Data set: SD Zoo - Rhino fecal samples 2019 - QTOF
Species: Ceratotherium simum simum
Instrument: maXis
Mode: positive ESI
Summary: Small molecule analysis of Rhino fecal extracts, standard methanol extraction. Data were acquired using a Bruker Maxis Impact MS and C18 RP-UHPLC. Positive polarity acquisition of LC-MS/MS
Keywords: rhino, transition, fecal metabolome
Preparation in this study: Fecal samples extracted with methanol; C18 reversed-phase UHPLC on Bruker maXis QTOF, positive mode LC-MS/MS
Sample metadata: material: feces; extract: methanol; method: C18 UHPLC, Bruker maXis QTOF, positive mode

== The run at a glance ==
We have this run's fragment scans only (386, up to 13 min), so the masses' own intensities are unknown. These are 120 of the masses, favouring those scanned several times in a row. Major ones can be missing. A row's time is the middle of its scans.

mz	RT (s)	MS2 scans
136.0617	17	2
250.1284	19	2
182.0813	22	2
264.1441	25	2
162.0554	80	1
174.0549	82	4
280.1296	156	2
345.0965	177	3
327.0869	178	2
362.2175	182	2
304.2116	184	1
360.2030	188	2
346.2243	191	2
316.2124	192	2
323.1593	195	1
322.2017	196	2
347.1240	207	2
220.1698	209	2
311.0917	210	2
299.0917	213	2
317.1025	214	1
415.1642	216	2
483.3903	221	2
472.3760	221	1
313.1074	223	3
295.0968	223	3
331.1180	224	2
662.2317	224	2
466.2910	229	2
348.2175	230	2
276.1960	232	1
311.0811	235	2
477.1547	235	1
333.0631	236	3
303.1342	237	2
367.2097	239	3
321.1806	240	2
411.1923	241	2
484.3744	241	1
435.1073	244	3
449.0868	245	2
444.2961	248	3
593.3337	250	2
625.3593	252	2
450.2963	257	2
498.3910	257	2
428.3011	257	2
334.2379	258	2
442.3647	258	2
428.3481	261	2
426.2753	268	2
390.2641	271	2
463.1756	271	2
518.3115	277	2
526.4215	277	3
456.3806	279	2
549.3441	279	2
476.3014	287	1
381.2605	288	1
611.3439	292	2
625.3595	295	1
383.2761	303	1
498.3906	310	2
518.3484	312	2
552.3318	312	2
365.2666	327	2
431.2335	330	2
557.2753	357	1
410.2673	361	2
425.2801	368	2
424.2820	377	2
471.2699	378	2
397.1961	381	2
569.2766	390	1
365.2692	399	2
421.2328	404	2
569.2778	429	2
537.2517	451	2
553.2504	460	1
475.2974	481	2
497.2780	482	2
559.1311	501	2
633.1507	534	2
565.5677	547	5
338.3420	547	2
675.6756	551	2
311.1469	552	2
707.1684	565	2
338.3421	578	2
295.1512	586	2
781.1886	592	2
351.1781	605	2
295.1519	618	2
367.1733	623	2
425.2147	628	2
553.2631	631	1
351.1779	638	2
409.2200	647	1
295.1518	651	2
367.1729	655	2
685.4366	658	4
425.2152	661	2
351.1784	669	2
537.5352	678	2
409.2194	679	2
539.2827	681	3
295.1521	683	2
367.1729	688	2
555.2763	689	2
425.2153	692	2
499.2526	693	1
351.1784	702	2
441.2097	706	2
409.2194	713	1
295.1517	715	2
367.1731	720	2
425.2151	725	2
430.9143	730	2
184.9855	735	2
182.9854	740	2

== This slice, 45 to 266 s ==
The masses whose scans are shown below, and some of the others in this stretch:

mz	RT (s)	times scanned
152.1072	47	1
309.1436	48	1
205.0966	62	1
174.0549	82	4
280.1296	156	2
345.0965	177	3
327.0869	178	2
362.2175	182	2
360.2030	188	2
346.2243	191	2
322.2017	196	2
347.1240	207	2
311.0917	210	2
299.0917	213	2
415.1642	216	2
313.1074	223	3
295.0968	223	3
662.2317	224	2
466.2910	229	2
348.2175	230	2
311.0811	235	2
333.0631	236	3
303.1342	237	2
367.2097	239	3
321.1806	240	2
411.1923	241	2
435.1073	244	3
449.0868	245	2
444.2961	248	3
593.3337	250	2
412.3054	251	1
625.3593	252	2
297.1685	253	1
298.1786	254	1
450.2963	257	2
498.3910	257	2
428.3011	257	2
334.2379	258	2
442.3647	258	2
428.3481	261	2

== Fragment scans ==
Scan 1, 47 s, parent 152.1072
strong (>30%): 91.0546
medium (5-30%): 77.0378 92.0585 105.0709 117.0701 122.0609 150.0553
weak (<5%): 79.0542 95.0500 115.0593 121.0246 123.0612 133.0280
Ion C9H14NO+, likely [M+H]+ of C9H13NO; structure open. Confidence 0.91. Class: Benzene and substituted derivatives. This scan alone may not settle the call.
Assigned peaks:
- 122.0609 C7H8NO+
- 117.0701 C9H9+
- 91.0546 C7H7+
- 77.0378 C6H5+
Ranked candidates for C9H13NO [M+H]+:
- Cathine, CC(N)C(O)c1ccccc1: 22%
- not listed: 78%

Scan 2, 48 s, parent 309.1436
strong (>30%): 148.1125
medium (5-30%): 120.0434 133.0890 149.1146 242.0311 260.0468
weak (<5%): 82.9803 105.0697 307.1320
Ion C15H21N2O5+, likely [M+H]+ of C15H20N2O5; structure open. Confidence 0.72. Class: Carboxylic acids and derivatives.
Assigned peaks:
- 148.1125 C10H14N+
- 133.0890 C9H11N+•
- 120.0434 C7H6NO+
- 105.0697 C8H9+
Ranked candidates for C15H20N2O5 [M+H]+:
- CN(C)C(Cc1ccccc1)C(=O)NC(CC(=O)O)C(=O)O (in silico): 15%
- Iprofenin, CC(C)c1ccc(NC(=O)CN(CC(=O)O)CC(=O)O)cc1: 4%
- not listed: 81%

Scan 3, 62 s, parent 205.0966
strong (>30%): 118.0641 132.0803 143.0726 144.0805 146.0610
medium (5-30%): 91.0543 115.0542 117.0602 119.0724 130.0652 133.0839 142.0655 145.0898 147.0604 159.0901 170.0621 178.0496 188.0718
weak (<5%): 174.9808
Ion C11H13N2O2+, likely [M+H]+ of C11H12N2O2; structure open. This scan alone may not settle the call. Confidence 0.79.
Assigned peaks:
- 146.0610 C9H8NO+
- 144.0805 C10H10N+
- 143.0726 C10H9N+•
- 142.0655 C10H8N+
- 132.0803 C9H10N+
- 130.0652 C9H8N+
- 115.0542 C9H7+
- 91.0543 C7H7+
Ranked candidates for C11H12N2O2 [M+H]+:
- Tryptophan, NC(Cc1c[nH]c2ccccc12)C(=O)O: 13%
- not listed: 87%

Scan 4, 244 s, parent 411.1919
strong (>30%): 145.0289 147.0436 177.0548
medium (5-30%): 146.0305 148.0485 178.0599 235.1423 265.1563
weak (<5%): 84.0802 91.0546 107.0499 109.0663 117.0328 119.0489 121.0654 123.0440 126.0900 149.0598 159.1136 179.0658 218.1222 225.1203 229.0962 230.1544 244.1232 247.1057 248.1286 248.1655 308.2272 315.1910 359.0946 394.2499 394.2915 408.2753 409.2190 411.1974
Likely COc1cc(C=CC(=O)NCCCCNC(=O)C=Cc2ccc(O)cc2)ccc1O (C23H26N2O5, [M+H]+). Confidence 0.71. Class: Cinnamic acids and derivatives.
Assigned peaks:
- 177.0548 C10H9O3+ feruloyl acylium
- 149.0598 C9H9O2+
- 147.0436 C9H7O2+ coumaroyl acylium
- 145.0289 C9H5O2+
- 117.0328 C8H5O+
Ranked candidates for C23H26N2O5 [M+H]+:
- COc1cc(C=CC(=O)NCCCCNC(=O)C=Cc2ccc(O)cc2)ccc1O: 71%
- Coumaroyl feruloylputrescine, COc1cc(C=CC(=O)N(CCCCN)C(=O)C=Cc2ccc(O)cc2)ccc1O: 4%
- not listed: 25%

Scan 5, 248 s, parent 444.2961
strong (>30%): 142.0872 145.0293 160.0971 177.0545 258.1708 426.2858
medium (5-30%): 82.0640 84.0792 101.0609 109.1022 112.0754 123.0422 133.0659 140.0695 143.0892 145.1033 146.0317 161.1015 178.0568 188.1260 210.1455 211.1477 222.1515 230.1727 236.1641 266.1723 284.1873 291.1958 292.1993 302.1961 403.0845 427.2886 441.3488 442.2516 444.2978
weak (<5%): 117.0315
The ion is C23H42NO7+. This scan alone may not settle the call. Confidence 0.95.
Assigned peaks:
- 444.2978 C23H42NO7+ precursor
- 426.2858 C23H40NO6+
- 302.1961 C15H28NO5+
- 258.1708 C13H24NO4+
- 236.1641 C14H22NO2+
- 211.1477 C16H19+
- 177.0545 C10H9O3+
- 160.0971 C7H14NO3+
- 145.0293 C9H5O2+
- 142.0872 C7H12NO2+
- 112.0754 C6H10NO+

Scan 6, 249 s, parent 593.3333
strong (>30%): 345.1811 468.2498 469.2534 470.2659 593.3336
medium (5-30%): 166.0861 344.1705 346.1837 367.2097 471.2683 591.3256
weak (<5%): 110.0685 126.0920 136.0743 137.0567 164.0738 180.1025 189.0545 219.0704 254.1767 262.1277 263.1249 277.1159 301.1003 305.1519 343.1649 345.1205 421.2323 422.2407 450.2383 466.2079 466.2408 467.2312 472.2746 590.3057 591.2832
Tentatively Urobilinogen, CCC1=C(C)C(Cc2[nH]c(Cc3[nH]c(CC4NC(=O)C(C)=C4CC)c(C)c3CCC(=O)O)c(CCC(=O)O)c2C)NC1=O (C33H44N4O6, [M+H]+). Confidence 0.58. Class: Tetrapyrroles and derivatives.
Assigned peaks:
- 593.3336 C33H45N4O6+ precursor
- 470.2659 C26H36N3O5+
- 468.2498 C26H34N3O5+
- 345.1811 C19H25N2O4+
- 180.1025 C10H14NO2+
- 166.0861 C9H12NO2+
- 126.0920 C7H12NO+
Ranked candidates for C33H44N4O6 [M+H]+:
- Urobilinogen, CCC1=C(C)C(Cc2[nH]c(Cc3[nH]c(CC4NC(=O)C(C)=C4CC)c(C)c3CCC(=O)O)c(CCC(=O)O)c2C)NC1=O: 58%
- CCC=C(C)C(Cc1[nH]c(C=C2N=C(CC3NC(=O)C(C)=C3CC)C(C)=C2CCC(=O)O)c(CCC(=O)O)c1C)NC=O: 4%
- CCC1=C(C)C(Cc2[nH]c(Cc3[nH]c(CC4NC(=O)C(CC)=C4C)c(C)c3CCC(=O)O)c(CCC(=O)O)c2C)NC1=O: 4%
- not listed: 34%

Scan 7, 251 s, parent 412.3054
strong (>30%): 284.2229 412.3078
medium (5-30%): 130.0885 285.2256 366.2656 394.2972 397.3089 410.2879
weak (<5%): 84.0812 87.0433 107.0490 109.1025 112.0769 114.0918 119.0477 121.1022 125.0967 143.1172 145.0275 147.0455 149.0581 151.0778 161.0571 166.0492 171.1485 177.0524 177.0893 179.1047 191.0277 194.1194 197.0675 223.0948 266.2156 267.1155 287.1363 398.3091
The ion is C23H42NO5+. This scan alone may not settle the call.

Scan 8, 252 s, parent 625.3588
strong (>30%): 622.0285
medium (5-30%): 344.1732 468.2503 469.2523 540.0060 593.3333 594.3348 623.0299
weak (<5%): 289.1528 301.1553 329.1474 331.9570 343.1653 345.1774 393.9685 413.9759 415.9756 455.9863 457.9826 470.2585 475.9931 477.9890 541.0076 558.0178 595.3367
The ion is C34H49N4O7+. This scan alone may not settle the call. Some main peaks are unassigned, so the spectrum may be mixed.

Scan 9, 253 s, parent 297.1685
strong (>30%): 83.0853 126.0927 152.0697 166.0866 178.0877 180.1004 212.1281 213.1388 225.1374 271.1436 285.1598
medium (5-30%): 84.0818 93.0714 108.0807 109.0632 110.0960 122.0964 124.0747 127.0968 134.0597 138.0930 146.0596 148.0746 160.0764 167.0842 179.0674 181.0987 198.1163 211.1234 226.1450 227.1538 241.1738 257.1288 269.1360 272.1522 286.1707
Mass differences fit C2H4 to 269.1360. Small ions: 122.0964 C8H12N+, 110.0960 C7H12N+, 108.0807 C7H10N+, 83.0853 C6H11+.

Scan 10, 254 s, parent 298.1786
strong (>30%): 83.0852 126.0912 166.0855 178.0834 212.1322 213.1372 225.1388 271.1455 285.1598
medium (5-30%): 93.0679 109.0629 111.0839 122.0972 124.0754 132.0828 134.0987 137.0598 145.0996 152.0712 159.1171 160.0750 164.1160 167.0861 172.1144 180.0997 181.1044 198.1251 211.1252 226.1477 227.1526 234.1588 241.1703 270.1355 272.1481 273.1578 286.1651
Small ions: 159.1171 C12H15+, 137.0598 C8H9O2+, 126.0912 C7H12NO+, 124.0754 C7H10NO+, 83.0852 C6H11+.

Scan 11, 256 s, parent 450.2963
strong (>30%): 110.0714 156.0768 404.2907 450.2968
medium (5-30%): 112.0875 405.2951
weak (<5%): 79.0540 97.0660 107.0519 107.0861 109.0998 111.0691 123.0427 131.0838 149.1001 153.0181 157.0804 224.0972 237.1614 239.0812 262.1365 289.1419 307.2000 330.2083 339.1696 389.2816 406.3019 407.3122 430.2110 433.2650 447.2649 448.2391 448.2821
Ion C24H40N3O5+, likely [M+H]+ of C24H39N3O5; structure open. Confidence 0.77. Class: Carboxylic acids and derivatives.
Assigned peaks:
- 450.2968 C24H40N3O5+ precursor
- 404.2907 C23H38N3O3+
- 239.0812 C14H11N2O2+
- 156.0768 C6H10N3O2+
- 153.0181 C7H5O4+
- 112.0875 C5H10N3+
- 110.0714 C5H8N3+
- 107.0861 C8H11+
- 79.0540 C6H7+

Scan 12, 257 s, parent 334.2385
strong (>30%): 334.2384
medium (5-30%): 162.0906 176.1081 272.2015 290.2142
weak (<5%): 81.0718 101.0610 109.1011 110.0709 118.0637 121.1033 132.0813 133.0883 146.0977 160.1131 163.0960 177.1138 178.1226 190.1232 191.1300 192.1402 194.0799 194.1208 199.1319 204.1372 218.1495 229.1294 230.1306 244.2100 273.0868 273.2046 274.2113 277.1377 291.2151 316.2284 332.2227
The ion is C20H32NO3+. This scan alone may not settle the call.

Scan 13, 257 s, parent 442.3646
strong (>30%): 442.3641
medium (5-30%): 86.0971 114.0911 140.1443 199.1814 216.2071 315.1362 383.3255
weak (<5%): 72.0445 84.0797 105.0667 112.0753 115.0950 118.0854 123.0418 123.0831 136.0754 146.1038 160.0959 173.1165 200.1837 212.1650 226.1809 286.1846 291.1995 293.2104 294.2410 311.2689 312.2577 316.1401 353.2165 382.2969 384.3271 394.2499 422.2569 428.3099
Ion C24H48N3O4+, likely [M+H]+ of C24H47N3O4; structure open. This scan alone may not settle the call. Confidence 0.73.
Assigned peaks:
- 442.3641 C24H48N3O4+ precursor
- 383.3255 C22H43N2O3+
- 311.2689 C18H35N2O2+
- 226.1809 C13H24NO2+
- 216.2071 C11H26N3O+
- 212.1650 C12H22NO2+
- 199.1814 C11H23N2O+
- 173.1165 C9H17O3+
- 160.0959 C7H14NO3+
- 140.1443 C9H18N+
- 136.0754 C8H10NO+
- 118.0854 C5H12NO2+
- 114.0911 C6H12NO+
- 112.0753 C6H10NO+
- 105.0667 C3H9N2O2+
- 86.0971 C5H12N+
- 72.0445 C3H6NO+

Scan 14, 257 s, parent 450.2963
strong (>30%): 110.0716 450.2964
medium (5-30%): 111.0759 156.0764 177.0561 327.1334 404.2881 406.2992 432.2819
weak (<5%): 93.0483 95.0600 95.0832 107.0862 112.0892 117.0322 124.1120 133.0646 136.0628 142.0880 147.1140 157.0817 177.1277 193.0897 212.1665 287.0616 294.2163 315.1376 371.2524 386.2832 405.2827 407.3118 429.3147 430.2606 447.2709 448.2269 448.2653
Ion C24H40N3O5+, likely [M+H]+ of C24H39N3O5; structure open.

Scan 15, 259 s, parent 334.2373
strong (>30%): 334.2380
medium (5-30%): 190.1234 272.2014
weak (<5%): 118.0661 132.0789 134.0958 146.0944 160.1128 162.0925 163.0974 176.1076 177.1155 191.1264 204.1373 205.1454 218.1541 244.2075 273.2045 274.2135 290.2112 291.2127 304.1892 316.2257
Ion C20H32NO3+, likely [M+H]+ of C20H31NO3; structure open. Confidence 0.86.
Assigned peaks:
- 334.2380 C20H32NO3+ precursor
- 290.2112 C18H28NO2+
- 272.2014 C18H26NO+
- 218.1541 C14H20NO+
- 204.1373 C13H18NO+
- 190.1234 C12H16NO+
- 176.1076 C11H14NO+
- 160.1128 C11H14N+
- 134.0958 C9H12N+
- 118.0661 C8H8N+

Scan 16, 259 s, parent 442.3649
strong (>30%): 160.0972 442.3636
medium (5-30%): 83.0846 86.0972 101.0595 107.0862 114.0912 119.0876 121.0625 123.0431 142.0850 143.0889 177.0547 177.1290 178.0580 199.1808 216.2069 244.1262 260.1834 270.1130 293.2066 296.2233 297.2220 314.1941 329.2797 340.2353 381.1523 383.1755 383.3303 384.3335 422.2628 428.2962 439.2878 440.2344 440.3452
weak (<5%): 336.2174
Best ion formula, uncertain: C24H48N3O4+. This scan alone may not settle the call.

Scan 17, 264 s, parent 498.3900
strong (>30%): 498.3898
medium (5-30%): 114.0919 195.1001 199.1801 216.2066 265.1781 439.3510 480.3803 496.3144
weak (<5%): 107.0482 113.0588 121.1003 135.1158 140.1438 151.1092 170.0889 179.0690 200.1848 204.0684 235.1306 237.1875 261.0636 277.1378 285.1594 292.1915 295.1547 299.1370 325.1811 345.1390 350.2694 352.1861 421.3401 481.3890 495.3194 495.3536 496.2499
Mass differences fit H2O to 480.3803. Small ions: 140.1438 C9H18N+, 114.0919 C6H12NO+.

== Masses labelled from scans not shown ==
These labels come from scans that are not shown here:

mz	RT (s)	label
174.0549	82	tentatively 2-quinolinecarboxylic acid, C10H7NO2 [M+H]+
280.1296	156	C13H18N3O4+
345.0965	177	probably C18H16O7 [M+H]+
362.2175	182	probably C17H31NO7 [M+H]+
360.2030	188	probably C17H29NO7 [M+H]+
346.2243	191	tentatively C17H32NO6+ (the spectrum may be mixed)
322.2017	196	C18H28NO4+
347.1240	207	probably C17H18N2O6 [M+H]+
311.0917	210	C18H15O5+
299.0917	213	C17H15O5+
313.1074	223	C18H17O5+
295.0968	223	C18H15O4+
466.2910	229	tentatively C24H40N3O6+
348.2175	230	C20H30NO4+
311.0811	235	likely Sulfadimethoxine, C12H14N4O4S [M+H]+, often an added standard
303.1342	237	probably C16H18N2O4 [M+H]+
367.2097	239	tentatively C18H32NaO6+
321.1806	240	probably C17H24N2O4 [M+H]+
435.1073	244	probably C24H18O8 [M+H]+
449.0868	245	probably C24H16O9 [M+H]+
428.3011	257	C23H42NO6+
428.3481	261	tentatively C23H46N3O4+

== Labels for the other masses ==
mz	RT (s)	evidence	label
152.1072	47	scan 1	probably C9H13NO [M+H]+
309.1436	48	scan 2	probably C15H20N2O5 [M+H]+
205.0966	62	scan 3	probably C11H12N2O2 [M+H]+
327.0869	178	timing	probably [M+H-H2O]+ of the molecule that gives 345.0965 (C18H16O7)
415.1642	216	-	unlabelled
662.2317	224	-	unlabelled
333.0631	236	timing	probably [M+Na]+ of the molecule that gives 311.0811 (likely Sulfadimethoxine), often an added standard
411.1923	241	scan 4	likely COc1cc(C=CC(=O)NCCCCNC(=O)C=Cc2ccc(O)cc2)ccc1O, C23H26N2O5 [M+H]+
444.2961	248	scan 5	probably C23H42NO7+
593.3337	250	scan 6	tentatively Urobilinogen, C33H44N4O6 [M+H]+
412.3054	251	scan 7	probably C23H42NO5+
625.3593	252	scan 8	probably C34H49N4O7+ (the spectrum may be mixed)
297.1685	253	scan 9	unlabelled
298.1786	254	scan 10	unlabelled
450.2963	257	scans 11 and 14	probably C24H39N3O5 [M+H]+
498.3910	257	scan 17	unlabelled
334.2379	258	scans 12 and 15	probably C20H31NO3 [M+H]+
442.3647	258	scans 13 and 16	probably C24H47N3O4 [M+H]+

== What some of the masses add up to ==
- At 177 s, 2 masses probably come from one molecule, C18H16O7: 345.0965 [M+H]+ and 327.0869 [M+H-H2O]+.
- At 235 s, 2 masses probably come from one molecule, likely Sulfadimethoxine (C12H14N4O4S), often an added standard: 311.0811 [M+H]+ and 333.0631 [M+Na]+.